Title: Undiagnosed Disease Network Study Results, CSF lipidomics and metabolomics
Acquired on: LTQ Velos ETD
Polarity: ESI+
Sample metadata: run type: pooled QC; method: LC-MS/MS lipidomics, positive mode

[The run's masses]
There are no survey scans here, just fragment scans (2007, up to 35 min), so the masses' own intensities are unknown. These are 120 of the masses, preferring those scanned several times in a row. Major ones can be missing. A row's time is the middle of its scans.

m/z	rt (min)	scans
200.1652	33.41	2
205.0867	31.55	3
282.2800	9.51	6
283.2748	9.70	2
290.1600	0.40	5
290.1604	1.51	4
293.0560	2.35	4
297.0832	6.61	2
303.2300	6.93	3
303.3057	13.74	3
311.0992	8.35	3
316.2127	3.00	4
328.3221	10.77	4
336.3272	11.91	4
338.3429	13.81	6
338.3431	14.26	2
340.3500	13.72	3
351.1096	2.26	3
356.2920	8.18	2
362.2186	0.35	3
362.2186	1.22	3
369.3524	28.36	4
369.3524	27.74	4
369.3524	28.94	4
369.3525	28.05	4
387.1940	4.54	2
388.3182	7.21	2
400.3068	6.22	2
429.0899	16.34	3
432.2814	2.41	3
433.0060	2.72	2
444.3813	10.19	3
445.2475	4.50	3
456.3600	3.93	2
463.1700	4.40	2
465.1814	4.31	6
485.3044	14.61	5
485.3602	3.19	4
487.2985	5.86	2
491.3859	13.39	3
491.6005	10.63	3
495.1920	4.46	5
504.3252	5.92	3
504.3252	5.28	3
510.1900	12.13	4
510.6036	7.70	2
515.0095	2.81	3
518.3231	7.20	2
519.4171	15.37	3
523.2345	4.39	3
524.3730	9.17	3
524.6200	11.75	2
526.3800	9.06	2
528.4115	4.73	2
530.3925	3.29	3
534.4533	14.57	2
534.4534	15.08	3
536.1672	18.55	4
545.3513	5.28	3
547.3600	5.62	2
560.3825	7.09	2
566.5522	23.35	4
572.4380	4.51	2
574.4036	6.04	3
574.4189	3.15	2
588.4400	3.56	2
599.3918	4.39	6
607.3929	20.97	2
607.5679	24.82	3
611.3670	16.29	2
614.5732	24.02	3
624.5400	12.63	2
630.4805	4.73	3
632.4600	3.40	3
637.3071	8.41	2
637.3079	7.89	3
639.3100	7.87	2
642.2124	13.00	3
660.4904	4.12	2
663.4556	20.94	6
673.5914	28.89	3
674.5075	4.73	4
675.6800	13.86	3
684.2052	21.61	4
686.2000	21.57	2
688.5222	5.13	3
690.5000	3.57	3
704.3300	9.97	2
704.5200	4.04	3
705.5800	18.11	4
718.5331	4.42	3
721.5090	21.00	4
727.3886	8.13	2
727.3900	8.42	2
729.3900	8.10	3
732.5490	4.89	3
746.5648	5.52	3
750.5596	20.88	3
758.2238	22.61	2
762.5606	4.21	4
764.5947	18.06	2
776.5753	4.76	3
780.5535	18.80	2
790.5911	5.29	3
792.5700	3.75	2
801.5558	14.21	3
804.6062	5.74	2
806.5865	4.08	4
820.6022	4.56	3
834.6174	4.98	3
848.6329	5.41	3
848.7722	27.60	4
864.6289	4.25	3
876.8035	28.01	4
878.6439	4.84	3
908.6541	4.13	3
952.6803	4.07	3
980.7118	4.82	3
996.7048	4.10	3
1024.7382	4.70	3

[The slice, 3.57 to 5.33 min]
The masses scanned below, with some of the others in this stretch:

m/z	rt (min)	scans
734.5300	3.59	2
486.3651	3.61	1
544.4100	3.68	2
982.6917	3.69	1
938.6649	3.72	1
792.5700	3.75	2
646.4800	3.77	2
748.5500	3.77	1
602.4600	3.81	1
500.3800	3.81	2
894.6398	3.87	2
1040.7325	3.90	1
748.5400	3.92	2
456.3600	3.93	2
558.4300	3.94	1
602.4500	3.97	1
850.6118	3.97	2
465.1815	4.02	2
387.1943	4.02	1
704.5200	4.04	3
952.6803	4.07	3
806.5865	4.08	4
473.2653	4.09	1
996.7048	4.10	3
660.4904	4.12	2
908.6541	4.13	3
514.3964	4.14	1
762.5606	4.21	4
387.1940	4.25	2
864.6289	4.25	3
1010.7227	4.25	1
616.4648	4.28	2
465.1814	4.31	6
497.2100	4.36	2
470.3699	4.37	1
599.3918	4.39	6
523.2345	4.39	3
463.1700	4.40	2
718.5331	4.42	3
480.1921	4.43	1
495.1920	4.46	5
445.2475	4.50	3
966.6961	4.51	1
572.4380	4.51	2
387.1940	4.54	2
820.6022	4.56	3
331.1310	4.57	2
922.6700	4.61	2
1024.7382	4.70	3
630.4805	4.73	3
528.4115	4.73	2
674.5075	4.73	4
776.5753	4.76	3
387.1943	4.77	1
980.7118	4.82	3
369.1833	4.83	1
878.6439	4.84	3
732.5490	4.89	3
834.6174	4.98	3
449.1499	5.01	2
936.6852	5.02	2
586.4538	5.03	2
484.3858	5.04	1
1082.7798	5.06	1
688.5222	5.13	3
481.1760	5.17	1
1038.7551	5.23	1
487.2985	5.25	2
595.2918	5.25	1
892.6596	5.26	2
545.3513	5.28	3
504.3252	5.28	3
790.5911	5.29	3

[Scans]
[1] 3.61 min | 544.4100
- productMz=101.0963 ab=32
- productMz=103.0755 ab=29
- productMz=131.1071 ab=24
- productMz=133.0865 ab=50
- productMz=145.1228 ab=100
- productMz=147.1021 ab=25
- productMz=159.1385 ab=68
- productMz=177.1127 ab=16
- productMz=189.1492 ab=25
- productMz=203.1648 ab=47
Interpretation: Small ions: 159.1385 C9H19O2+, 147.1021 C7H15O3+, 145.1228 C8H17O2+, 133.0865 C6H13O3+, 131.1071 C7H15O2+, 103.0755 C5H11O2+, 101.0963 C6H13O+.

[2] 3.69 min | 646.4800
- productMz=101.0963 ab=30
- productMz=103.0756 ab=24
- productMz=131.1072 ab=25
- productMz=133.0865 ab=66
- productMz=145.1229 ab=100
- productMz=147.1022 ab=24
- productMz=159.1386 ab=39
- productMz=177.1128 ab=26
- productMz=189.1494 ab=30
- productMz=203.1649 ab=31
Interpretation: Small ions: 159.1386 C9H19O2+, 147.1022 C7H15O3+, 145.1229 C8H17O2+, 133.0865 C6H13O3+, 131.1072 C7H15O2+, 103.0756 C5H11O2+, 101.0963 C6H13O+. Candidate ion formulas, none certain: C37H64N3O6+ 0.37.

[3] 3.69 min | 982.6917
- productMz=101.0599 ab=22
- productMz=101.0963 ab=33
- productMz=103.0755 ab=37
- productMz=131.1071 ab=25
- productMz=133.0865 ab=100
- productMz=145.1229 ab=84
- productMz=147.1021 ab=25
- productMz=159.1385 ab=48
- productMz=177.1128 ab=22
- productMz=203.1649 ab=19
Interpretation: Small ions: 159.1385 C9H19O2+, 147.1021 C7H15O3+, 145.1229 C8H17O2+, 133.0865 C6H13O3+, 131.1071 C7H15O2+, 103.0755 C5H11O2+, 101.0963 C6H13O+, 101.0599 C5H9O2+.

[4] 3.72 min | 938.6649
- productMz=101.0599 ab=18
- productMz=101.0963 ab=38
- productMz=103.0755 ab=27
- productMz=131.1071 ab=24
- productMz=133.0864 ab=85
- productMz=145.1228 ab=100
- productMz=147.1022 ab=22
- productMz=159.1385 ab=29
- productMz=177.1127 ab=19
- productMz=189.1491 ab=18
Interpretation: Small ions: 159.1385 C9H19O2+, 147.1022 C7H15O3+, 145.1228 C8H17O2+, 133.0864 C6H13O3+, 131.1071 C7H15O2+, 103.0755 C5H11O2+, 101.0963 C6H13O+, 101.0599 C5H9O2+.

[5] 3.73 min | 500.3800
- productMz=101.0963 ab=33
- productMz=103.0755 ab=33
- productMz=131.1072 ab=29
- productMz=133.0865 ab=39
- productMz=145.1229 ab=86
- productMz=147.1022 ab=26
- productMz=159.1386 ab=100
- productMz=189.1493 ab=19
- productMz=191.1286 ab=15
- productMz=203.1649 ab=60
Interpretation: Ion C24H54NO9+, likely [M+NH4]+ of C24H50O9; structure open.
Assigned peaks: 203.1649 = C11H23O3+ | 191.1286 = C9H19O4+ | 189.1493 = C10H21O3+ | 159.1386 = C9H19O2+ | 147.1022 = C7H15O3+ | 145.1229 = C8H17O2+ | 133.0865 = C6H13O3+ | 131.1072 = C7H15O2+ | 103.0755 = C5H11O2+ | 101.0963 = C6H13O+

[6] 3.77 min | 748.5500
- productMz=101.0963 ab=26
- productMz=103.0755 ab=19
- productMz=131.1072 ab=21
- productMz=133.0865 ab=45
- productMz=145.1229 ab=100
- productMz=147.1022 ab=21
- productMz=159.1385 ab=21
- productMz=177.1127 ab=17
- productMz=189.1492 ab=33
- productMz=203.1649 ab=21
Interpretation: Candidate ion formulas, none certain: C40H79NO9P+ 0.85. Top candidate: [M+H]+ of C40H78NO9P. If C40H79NO9P+: fragment formulas: 203.1649 C11H23O3+, 189.1492 C10H21O3+, 159.1385 C9H19O2+, 147.1022 C7H15O3+, 145.1229 C8H17O2+, 131.1072 C7H15O2+, 103.0755 C5H11O2+, 101.0963 C6H13O+.

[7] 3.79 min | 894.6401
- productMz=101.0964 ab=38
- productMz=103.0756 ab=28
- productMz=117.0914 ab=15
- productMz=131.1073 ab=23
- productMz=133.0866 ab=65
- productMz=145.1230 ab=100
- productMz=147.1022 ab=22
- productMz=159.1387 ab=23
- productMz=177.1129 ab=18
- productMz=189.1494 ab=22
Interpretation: Small ions: 159.1387 C9H19O2+, 147.1022 C7H15O3+, 145.1230 C8H17O2+, 133.0866 C6H13O3+, 131.1073 C7H15O2+, 117.0914 C6H13O2+, 103.0756 C5H11O2+, 101.0964 C6H13O+.

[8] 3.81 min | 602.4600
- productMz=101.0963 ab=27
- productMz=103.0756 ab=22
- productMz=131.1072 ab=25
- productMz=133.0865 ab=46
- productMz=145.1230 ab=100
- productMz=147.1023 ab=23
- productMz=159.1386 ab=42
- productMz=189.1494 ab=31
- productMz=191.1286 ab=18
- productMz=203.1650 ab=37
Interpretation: Small ions: 159.1386 C9H19O2+, 147.1023 C7H15O3+, 145.1230 C8H17O2+, 133.0865 C6H13O3+, 131.1072 C7H15O2+, 103.0756 C5H11O2+, 101.0963 C6H13O+.

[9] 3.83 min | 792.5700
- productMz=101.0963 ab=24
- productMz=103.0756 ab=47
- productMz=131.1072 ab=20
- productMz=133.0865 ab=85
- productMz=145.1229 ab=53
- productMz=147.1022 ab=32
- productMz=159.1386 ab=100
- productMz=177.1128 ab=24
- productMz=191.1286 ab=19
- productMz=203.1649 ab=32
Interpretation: Small ions: 159.1386 C9H19O2+, 147.1022 C7H15O3+, 145.1229 C8H17O2+, 133.0865 C6H13O3+, 131.1072 C7H15O2+, 103.0756 C5H11O2+, 101.0963 C6H13O+.

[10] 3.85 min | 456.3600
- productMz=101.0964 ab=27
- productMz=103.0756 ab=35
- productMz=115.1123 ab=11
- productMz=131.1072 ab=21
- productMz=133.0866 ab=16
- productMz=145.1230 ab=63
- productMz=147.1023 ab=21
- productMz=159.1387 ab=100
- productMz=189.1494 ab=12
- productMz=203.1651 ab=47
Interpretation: Small ions: 159.1387 C9H19O2+, 147.1023 C7H15O3+, 145.1230 C8H17O2+, 133.0866 C6H13O3+, 131.1072 C7H15O2+, 115.1123 C7H15O+, 103.0756 C5H11O2+, 101.0964 C6H13O+.

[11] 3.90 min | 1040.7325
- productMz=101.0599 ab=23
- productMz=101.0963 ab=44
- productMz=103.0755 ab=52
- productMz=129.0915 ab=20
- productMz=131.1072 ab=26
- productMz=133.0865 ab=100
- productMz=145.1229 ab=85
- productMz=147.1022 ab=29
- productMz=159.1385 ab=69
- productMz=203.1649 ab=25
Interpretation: Small ions: 159.1385 C9H19O2+, 147.1022 C7H15O3+, 145.1229 C8H17O2+, 133.0865 C6H13O3+, 131.1072 C7H15O2+, 129.0915 C7H13O2+, 103.0755 C5H11O2+, 101.0963 C6H13O+, 101.0599 C5H9O2+.

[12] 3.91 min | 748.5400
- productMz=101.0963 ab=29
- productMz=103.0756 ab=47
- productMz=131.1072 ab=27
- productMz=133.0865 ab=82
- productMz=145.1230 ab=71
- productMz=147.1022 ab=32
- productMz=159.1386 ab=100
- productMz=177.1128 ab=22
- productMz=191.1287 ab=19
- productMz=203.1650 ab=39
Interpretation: Ion C36H78NO14+, likely [M+NH4]+ of C36H74O14; structure open.
Assigned peaks: 203.1650 = C11H23O3+ | 191.1287 = C9H19O4+ | 177.1128 = C8H17O4+ | 159.1386 = C9H19O2+ | 147.1022 = C7H15O3+ | 145.1230 = C8H17O2+ | 133.0865 = C6H13O3+ | 131.1072 = C7H15O2+ | 103.0756 = C5H11O2+ | 101.0963 = C6H13O+

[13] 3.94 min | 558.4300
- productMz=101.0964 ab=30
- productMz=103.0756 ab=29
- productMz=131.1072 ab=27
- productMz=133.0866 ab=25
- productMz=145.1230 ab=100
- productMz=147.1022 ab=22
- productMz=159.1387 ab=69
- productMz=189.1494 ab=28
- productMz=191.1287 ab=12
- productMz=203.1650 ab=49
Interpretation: Small ions: 159.1387 C9H19O2+, 147.1022 C7H15O3+, 145.1230 C8H17O2+, 133.0866 C6H13O3+, 131.1072 C7H15O2+, 103.0756 C5H11O2+, 101.0964 C6H13O+. Candidate ion formulas, none certain: C31H61NO5P+ 0.28.

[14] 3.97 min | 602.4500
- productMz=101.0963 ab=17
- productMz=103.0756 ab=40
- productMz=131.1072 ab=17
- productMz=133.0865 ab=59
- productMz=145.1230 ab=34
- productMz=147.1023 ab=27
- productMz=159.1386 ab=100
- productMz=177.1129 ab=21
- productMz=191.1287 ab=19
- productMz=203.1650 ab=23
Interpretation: Ion C29H64NO11+, likely [M+NH4]+ of C29H60O11; structure open.
Assigned peaks: 203.1650 = C11H23O3+ | 191.1287 = C9H19O4+ | 177.1129 = C8H17O4+ | 159.1386 = C9H19O2+ | 147.1023 = C7H15O3+ | 145.1230 = C8H17O2+ | 133.0865 = C6H13O3+ | 131.1072 = C7H15O2+ | 103.0756 = C5H11O2+ | 101.0963 = C6H13O+

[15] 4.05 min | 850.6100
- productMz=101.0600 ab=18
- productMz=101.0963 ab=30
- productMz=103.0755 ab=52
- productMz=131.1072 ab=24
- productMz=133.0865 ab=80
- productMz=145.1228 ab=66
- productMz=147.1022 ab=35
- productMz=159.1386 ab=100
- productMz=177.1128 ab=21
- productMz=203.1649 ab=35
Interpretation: Small ions: 159.1386 C9H19O2+, 147.1022 C7H15O3+, 145.1228 C8H17O2+, 133.0865 C6H13O3+, 131.1072 C7H15O2+, 103.0755 C5H11O2+, 101.0963 C6H13O+, 101.0600 C5H9O2+.

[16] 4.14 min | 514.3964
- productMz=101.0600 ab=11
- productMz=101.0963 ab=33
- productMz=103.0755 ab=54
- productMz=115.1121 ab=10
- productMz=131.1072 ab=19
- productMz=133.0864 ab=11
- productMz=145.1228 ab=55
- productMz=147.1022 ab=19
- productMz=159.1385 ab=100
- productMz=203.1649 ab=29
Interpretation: Ion C25H56NO9+, likely [M+NH4]+ of C25H52O9; structure open.
Assigned peaks: 203.1649 = C11H23O3+ | 159.1385 = C9H19O2+ | 147.1022 = C7H15O3+ | 145.1228 = C8H17O2+ | 133.0864 = C6H13O3+ | 131.1072 = C7H15O2+ | 115.1121 = C7H15O+ | 103.0755 = C5H11O2+ | 101.0963 = C6H13O+ | 101.0600 = C5H9O2+

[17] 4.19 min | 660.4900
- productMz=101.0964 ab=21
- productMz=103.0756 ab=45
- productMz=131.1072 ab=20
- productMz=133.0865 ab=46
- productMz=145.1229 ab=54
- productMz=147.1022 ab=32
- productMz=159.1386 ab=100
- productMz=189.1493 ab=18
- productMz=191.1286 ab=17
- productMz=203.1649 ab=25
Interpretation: Ion C32H70NO12+, likely [M+NH4]+ of C32H66O12; structure open. Class: Organooxygen compounds.
Assigned peaks: 203.1649 = C11H23O3+ | 191.1286 = C9H19O4+ | 189.1493 = C10H21O3+ | 159.1386 = C9H19O2+ | 147.1022 = C7H15O3+ | 145.1229 = C8H17O2+ | 133.0865 = C6H13O3+ | 131.1072 = C7H15O2+ | 103.0756 = C5H11O2+ | 101.0964 = C6H13O+

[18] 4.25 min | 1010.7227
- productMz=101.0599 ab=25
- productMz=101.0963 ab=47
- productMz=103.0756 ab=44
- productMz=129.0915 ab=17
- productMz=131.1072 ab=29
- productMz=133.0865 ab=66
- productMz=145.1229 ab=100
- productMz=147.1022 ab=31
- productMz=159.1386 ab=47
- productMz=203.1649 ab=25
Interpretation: Small ions: 159.1386 C9H19O2+, 147.1022 C7H15O3+, 145.1229 C8H17O2+, 133.0865 C6H13O3+, 131.1072 C7H15O2+, 129.0915 C7H13O2+, 103.0756 C5H11O2+, 101.0963 C6H13O+, 101.0599 C5H9O2+.

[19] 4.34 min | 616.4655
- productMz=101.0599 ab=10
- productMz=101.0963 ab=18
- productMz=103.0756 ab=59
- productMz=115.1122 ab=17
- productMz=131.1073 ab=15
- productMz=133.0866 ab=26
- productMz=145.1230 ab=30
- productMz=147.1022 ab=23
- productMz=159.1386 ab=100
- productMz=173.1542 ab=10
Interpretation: Small ions: 173.1542 C10H21O2+, 159.1386 C9H19O2+, 147.1022 C7H15O3+, 145.1230 C8H17O2+, 133.0866 C6H13O3+, 131.1073 C7H15O2+, 115.1122 C7H15O+, 103.0756 C5H11O2+, 101.0963 C6H13O+, 101.0599 C5H9O2+.

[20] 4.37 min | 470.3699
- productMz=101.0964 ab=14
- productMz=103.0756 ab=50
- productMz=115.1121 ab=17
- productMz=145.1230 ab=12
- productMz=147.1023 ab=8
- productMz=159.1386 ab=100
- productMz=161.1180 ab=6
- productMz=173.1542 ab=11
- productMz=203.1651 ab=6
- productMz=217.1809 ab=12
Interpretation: Ion C23H52NO8+, likely [M+NH4]+ of C23H48O8; structure open.
Assigned peaks: 217.1809 = C12H25O3+ | 203.1651 = C11H23O3+ | 173.1542 = C10H21O2+ | 161.1180 = C8H17O3+ | 159.1386 = C9H19O2+ | 147.1023 = C7H15O3+ | 145.1230 = C8H17O2+ | 115.1121 = C7H15O+ | 103.0756 = C5H11O2+ | 101.0964 = C6H13O+

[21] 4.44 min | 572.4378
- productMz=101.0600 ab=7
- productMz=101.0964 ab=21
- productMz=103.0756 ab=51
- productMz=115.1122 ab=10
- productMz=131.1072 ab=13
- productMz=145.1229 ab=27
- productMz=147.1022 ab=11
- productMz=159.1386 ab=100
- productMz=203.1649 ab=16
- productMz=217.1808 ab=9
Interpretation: Ion C28H62NO10+, likely [M+NH4]+ of C28H58O10; structure open.
Assigned peaks: 217.1808 = C12H25O3+ | 203.1649 = C11H23O3+ | 159.1386 = C9H19O2+ | 147.1022 = C7H15O3+ | 145.1229 = C8H17O2+ | 131.1072 = C7H15O2+ | 115.1122 = C7H15O+ | 103.0756 = C5H11O2+ | 101.0964 = C6H13O+ | 101.0600 = C5H9O2+

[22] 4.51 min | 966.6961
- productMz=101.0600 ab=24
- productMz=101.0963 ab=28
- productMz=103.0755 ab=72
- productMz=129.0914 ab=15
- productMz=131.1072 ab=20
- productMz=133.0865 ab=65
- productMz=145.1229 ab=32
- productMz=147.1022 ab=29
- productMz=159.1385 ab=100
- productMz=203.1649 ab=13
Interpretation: Small ions: 159.1385 C9H19O2+, 147.1022 C7H15O3+, 145.1229 C8H17O2+, 133.0865 C6H13O3+, 131.1072 C7H15O2+, 129.0914 C7H13O2+, 103.0755 C5H11O2+, 101.0963 C6H13O+, 101.0600 C5H9O2+.

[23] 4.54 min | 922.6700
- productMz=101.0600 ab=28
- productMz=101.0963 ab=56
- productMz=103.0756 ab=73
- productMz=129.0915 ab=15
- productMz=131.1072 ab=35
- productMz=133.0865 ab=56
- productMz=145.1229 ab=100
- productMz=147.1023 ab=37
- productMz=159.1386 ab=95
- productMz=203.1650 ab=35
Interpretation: Tentative composition C45H96NO17+.
Assigned peaks: 203.1650 = C11H23O3+ | 159.1386 = C9H19O2+ | 147.1023 = C7H15O3+ | 145.1229 = C8H17O2+ | 133.0865 = C6H13O3+ | 131.1072 = C7H15O2+ | 129.0915 = C7H13O2+ | 103.0756 = C5H11O2+ | 101.0963 = C6H13O+ | 101.0600 = C5H9O2+

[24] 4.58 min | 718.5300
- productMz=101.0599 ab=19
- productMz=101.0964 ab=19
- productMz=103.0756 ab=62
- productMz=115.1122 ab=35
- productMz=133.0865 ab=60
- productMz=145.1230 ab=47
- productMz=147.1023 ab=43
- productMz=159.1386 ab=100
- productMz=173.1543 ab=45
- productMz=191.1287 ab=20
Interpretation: Tentatively CCCCCCCCCCCOCCOCCOCCOCCOCCOCCOCCOCCOCCOCCOCCOCCO or a related isomer (C35H72O13, [M+NH4]+).
Assigned peaks: 191.1287 = C9H19O4+ | 173.1543 = C10H21O2+ | 159.1386 = C9H19O2+ | 147.1023 = C7H15O3+ | 145.1230 = C8H17O2+ | 133.0865 = C6H13O3+ | 115.1122 = C7H15O+ | 103.0756 = C5H11O2+ | 101.0964 = C6H13O+ | 101.0599 = C5H9O2+

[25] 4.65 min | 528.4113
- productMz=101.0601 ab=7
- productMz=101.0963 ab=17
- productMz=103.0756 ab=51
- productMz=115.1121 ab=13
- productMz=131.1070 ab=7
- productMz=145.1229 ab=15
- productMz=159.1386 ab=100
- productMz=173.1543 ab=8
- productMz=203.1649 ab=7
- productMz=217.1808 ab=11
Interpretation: Ion C26H58NO9+, likely [M+NH4]+ of C26H54O9; structure open.
Assigned peaks: 217.1808 = C12H25O3+ | 203.1649 = C11H23O3+ | 173.1543 = C10H21O2+ | 159.1386 = C9H19O2+ | 145.1229 = C8H17O2+ | 131.1070 = C7H15O2+ | 115.1121 = C7H15O+ | 103.0756 = C5H11O2+ | 101.0963 = C6H13O+ | 101.0601 = C5H9O2+

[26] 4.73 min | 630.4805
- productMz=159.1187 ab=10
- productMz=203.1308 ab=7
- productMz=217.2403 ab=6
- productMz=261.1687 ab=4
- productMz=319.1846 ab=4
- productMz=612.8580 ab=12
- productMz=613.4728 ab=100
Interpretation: Ion formula C31H68NO11+; adduct and structure open. This scan alone may not settle the call.

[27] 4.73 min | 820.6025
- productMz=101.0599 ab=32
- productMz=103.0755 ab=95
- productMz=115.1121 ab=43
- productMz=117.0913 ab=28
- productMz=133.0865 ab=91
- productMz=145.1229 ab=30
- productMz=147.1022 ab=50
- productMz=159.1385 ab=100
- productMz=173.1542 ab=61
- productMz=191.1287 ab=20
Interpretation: Small ions: 173.1542 C10H21O2+, 159.1385 C9H19O2+, 147.1022 C7H15O3+, 145.1229 C8H17O2+, 133.0865 C6H13O3+, 117.0913 C6H13O2+, 115.1121 C7H15O+, 103.0755 C5H11O2+, 101.0599 C5H9O2+.

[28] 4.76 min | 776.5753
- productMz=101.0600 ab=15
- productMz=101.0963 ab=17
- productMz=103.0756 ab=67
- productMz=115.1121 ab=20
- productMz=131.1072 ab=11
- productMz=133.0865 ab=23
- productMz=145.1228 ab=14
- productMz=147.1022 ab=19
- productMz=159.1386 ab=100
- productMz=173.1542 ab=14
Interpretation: Small ions: 173.1542 C10H21O2+, 159.1386 C9H19O2+, 147.1022 C7H15O3+, 145.1228 C8H17O2+, 133.0865 C6H13O3+, 131.1072 C7H15O2+, 115.1121 C7H15O+, 103.0756 C5H11O2+, 101.0963 C6H13O+, 101.0600 C5H9O2+.

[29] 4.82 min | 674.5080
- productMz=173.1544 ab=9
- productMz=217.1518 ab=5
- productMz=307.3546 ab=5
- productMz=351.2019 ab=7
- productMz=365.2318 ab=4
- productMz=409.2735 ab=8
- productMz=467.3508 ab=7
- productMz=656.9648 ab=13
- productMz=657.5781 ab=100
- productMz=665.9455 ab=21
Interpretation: Tentative composition C33H72NO12+. This scan alone may not settle the call. Much of the strong signal is not assigned to this ion.

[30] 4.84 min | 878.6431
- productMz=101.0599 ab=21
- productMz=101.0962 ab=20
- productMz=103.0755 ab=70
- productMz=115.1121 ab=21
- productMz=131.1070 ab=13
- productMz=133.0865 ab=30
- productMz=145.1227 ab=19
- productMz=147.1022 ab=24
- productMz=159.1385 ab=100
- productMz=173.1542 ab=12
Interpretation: Small ions: 173.1542 C10H21O2+, 159.1385 C9H19O2+, 147.1022 C7H15O3+, 145.1227 C8H17O2+, 133.0865 C6H13O3+, 131.1070 C7H15O2+, 115.1121 C7H15O+, 103.0755 C5H11O2+, 101.0962 C6H13O+, 101.0599 C5H9O2+.

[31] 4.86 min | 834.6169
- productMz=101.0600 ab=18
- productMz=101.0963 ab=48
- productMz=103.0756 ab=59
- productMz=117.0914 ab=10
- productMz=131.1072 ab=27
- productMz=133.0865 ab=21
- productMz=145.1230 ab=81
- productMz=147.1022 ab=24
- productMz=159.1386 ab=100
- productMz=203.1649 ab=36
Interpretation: Small ions: 159.1386 C9H19O2+, 147.1022 C7H15O3+, 145.1230 C8H17O2+, 133.0865 C6H13O3+, 131.1072 C7H15O2+, 117.0914 C6H13O2+, 103.0756 C5H11O2+, 101.0963 C6H13O+, 101.0600 C5H9O2+.

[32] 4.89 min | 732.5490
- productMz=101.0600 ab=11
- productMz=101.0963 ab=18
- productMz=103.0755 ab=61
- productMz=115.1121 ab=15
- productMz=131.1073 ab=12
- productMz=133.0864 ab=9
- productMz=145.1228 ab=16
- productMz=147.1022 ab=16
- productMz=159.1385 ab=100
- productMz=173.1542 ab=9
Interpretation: Tentative composition C36H78NO13+. Class: Organooxygen compounds.
Assigned peaks: 173.1542 = C10H21O2+ | 159.1385 = C9H19O2+ | 147.1022 = C7H15O3+ | 145.1228 = C8H17O2+ | 133.0864 = C6H13O3+ | 131.1073 = C7H15O2+ | 115.1121 = C7H15O+ | 103.0755 = C5H11O2+ | 101.0963 = C6H13O+ | 101.0600 = C5H9O2+

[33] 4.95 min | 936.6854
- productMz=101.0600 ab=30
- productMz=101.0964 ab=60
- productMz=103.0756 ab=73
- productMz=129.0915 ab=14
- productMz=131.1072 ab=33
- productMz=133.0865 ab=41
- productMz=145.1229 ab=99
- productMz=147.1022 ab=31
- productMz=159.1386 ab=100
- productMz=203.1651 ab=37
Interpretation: Small ions: 159.1386 C9H19O2+, 147.1022 C7H15O3+, 145.1229 C8H17O2+, 133.0865 C6H13O3+, 131.1072 C7H15O2+, 129.0915 C7H13O2+, 103.0756 C5H11O2+, 101.0964 C6H13O+, 101.0600 C5H9O2+.

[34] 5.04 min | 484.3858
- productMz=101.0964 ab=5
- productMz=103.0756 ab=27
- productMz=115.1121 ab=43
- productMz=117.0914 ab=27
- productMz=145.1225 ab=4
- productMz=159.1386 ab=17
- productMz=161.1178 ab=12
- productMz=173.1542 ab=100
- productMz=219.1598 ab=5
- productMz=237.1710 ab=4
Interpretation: Small ions: 173.1542 C10H21O2+, 161.1178 C8H17O3+, 159.1386 C9H19O2+, 117.0914 C6H13O2+, 115.1121 C7H15O+, 103.0756 C5H11O2+.

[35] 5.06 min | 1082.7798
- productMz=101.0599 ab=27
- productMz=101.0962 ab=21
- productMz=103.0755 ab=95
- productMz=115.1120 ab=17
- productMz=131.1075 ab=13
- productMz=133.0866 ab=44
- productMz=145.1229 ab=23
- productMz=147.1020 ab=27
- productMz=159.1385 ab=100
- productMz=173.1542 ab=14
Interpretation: Small ions: 173.1542 C10H21O2+, 159.1385 C9H19O2+, 147.1020 C7H15O3+, 145.1229 C8H17O2+, 133.0866 C6H13O3+, 131.1075 C7H15O2+, 115.1120 C7H15O+, 103.0755 C5H11O2+, 101.0962 C6H13O+, 101.0599 C5H9O2+.

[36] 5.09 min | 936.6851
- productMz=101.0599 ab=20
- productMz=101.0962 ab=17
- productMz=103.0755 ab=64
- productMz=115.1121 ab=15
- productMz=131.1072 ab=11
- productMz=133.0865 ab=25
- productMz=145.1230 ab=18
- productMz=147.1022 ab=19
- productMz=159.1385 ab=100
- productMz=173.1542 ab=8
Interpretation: Small ions: 173.1542 C10H21O2+, 159.1385 C9H19O2+, 147.1022 C7H15O3+, 145.1230 C8H17O2+, 133.0865 C6H13O3+, 131.1072 C7H15O2+, 115.1121 C7H15O+, 103.0755 C5H11O2+, 101.0962 C6H13O+, 101.0599 C5H9O2+.

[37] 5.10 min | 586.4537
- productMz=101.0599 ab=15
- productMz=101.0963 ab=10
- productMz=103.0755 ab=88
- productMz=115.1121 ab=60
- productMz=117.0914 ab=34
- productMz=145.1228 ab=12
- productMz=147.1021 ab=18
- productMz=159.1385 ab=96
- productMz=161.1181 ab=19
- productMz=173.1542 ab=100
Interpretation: Ion C29H64NO10+, likely [M+NH4]+ of C29H60O10; structure open.
Assigned peaks: 173.1542 = C10H21O2+ | 161.1181 = C8H17O3+ | 159.1385 = C9H19O2+ | 147.1021 = C7H15O3+ | 145.1228 = C8H17O2+ | 117.0914 = C6H13O2+ | 115.1121 = C7H15O+ | 103.0755 = C5H11O2+ | 101.0963 = C6H13O+ | 101.0599 = C5H9O2+
Ranked candidates for C29H60O10 [M+NH4]+: CCCCOCC(C)OCC(C)OCC(C)OCC(C)OCC(C)OCC(C)OCC(C)OCCOCCO (in silico) 0.07 | CCCCCCOCCOCCOCCOCCOCCOCCOCCOCCOCCOCC(C)CC 0.03 | other 0.90

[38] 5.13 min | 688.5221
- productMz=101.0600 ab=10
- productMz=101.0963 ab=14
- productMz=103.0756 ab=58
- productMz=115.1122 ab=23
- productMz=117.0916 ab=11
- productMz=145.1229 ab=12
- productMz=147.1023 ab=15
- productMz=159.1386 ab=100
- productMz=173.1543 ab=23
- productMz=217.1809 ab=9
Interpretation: Tentatively CCCCCCCCOCCOCCOCCOCCOCCOCCOCCOCCOCCOCCOCCOCCCC or a related isomer (C34H70O12, [M+NH4]+).
Assigned peaks: 217.1809 = C12H25O3+ | 173.1543 = C10H21O2+ | 159.1386 = C9H19O2+ | 147.1023 = C7H15O3+ | 145.1229 = C8H17O2+ | 117.0916 = C6H13O2+ | 115.1122 = C7H15O+ | 103.0756 = C5H11O2+ | 101.0963 = C6H13O+ | 101.0600 = C5H9O2+

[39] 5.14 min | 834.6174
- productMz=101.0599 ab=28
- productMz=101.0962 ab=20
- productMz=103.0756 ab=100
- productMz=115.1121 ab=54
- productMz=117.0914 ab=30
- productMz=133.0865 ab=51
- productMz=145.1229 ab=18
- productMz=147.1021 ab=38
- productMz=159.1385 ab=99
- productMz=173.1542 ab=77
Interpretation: Small ions: 173.1542 C10H21O2+, 159.1385 C9H19O2+, 147.1021 C7H15O3+, 145.1229 C8H17O2+, 133.0865 C6H13O3+, 117.0914 C6H13O2+, 115.1121 C7H15O+, 103.0756 C5H11O2+, 101.0962 C6H13O+, 101.0599 C5H9O2+.

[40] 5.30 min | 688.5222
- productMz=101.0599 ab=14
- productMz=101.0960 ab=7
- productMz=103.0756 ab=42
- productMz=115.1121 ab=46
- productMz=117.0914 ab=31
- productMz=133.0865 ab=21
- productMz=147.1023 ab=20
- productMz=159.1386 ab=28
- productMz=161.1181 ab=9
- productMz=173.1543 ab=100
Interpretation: Tentatively CCCCCCCCOCCOCCOCCOCCOCCOCCOCCOCCOCCOCCOCCOCCCC or a related isomer (C34H70O12, [M+NH4]+).
Assigned peaks: 173.1543 = C10H21O2+ | 161.1181 = C8H17O3+ | 159.1386 = C9H19O2+ | 147.1023 = C7H15O3+ | 133.0865 = C6H13O3+ | 117.0914 = C6H13O2+ | 115.1121 = C7H15O+ | 103.0756 = C5H11O2+ | 101.0960 = C6H13O+ | 101.0599 = C5H9O2+

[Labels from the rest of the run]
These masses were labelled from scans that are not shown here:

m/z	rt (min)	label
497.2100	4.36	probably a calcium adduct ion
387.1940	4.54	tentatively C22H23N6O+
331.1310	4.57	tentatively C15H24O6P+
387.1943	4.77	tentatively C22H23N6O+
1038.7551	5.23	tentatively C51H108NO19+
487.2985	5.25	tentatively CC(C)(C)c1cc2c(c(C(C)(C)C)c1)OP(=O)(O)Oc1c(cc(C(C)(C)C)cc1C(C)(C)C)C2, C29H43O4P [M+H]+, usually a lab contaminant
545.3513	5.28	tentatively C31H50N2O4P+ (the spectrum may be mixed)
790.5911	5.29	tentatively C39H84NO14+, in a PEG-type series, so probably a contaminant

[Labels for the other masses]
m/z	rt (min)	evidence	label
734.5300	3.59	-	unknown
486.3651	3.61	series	probably a PEG-type polymer or detergent, in a series with steps of C2H4O
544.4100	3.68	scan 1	unknown
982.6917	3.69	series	probably a PEG-type polymer or detergent, in a series with steps of C2H4O
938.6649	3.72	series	probably a PEG-type polymer or detergent, in a series with steps of C2H4O
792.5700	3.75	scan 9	unknown
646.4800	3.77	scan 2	unknown
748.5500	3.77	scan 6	unknown
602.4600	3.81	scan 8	unknown
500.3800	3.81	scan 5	probably C24H50O9 [M+NH4]+
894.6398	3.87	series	probably a PEG-type polymer or detergent, in a series with steps of C2H4O
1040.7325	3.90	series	probably a PEG-type polymer or detergent, in a series with steps of C2H4O
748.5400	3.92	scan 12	probably C36H74O14 [M+NH4]+
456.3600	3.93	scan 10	unknown
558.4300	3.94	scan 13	unknown
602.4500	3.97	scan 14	probably C29H60O11 [M+NH4]+
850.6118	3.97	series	probably a PEG-type polymer or detergent, in a series with steps of C2H4O
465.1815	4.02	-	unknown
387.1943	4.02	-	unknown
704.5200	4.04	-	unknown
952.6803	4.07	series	probably a PEG-type polymer or detergent, in a series with steps of C2H4O
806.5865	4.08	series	probably a PEG-type polymer or detergent, in a series with steps of C2H4O
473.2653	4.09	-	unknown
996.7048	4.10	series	probably a PEG-type polymer or detergent, in a series with steps of C2H4O
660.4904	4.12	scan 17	probably C32H66O12 [M+NH4]+, in a PEG-type series, so probably a contaminant
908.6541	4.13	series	probably a PEG-type polymer or detergent, in a series with steps of C2H4O
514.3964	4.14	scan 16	probably C25H52O9 [M+NH4]+
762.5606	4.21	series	probably a PEG-type polymer or detergent, in a series with steps of C2H4O
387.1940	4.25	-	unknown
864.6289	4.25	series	probably a PEG-type polymer or detergent, in a series with steps of C2H4O
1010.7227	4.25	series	probably a PEG-type polymer or detergent, in a series with steps of C2H4O
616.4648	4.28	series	probably a PEG-type polymer or detergent, in a series with steps of C2H4O
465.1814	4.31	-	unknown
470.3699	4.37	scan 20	probably C23H48O8 [M+NH4]+
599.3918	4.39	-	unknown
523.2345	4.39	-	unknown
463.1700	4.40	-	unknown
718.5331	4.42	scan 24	tentatively CCCCCCCCCCCOCCOCCOCCOCCOCCOCCOCCOCCOCCOCCOCCOCCO or an isomer, C35H72O13 [M+NH4]+, usually a lab contaminant
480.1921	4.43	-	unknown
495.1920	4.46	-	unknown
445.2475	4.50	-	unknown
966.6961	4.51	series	probably a PEG-type polymer or detergent, in a series with steps of C2H4O
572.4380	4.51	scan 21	probably C28H58O10 [M+NH4]+, in a PEG-type series, so probably a contaminant
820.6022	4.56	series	probably a PEG-type polymer or detergent, in a series with steps of C2H4O
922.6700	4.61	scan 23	tentatively C45H96NO17+, in a PEG-type series, so probably a contaminant
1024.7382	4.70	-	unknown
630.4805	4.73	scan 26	probably C31H68NO11+, in a PEG-type series, so probably a contaminant
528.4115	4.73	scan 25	probably C26H54O9 [M+NH4]+, in a PEG-type series, so probably a contaminant
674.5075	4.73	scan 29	tentatively C33H72NO12+ (the spectrum may be mixed), in a PEG-type series, so probably a contaminant
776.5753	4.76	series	probably a PEG-type polymer or detergent, in a series with steps of C2H4O
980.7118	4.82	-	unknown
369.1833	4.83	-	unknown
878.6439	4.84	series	probably a PEG-type polymer or detergent, in a series with steps of C2H4O
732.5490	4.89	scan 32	tentatively C36H78NO13+, in a PEG-type series, so probably a contaminant
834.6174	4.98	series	probably a PEG-type polymer or detergent, in a series with steps of C2H4O
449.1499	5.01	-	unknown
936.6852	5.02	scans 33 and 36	unknown
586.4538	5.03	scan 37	probably C29H60O10 [M+NH4]+, in a PEG-type series, so probably a contaminant
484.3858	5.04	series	probably a PEG-type polymer or detergent, in a series with steps of C2H4O
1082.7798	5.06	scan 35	unknown
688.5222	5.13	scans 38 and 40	tentatively CCCCCCCCOCCOCCOCCOCCOCCOCCOCCOCCOCCOCCOCCOCCCC or an isomer, C34H70O12 [M+NH4]+, usually a lab contaminant
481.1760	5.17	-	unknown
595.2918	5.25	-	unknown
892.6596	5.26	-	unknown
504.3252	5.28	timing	probably [M+NH4]+ of the molecule that gives 487.2985 (C29H43O4P), usually a lab contaminant

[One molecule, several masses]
- At 5.25 min, 2 masses probably come from one molecule, tentatively CC(C)(C)c1cc2c(c(C(C)(C)C)c1)OP(=O)(O)Oc1c(cc(C(C)(C)C)cc1C(C)(C)C)C2 (C29H43O4P), usually a lab contaminant: 487.2985 [M+H]+ and 504.3252 [M+NH4]+.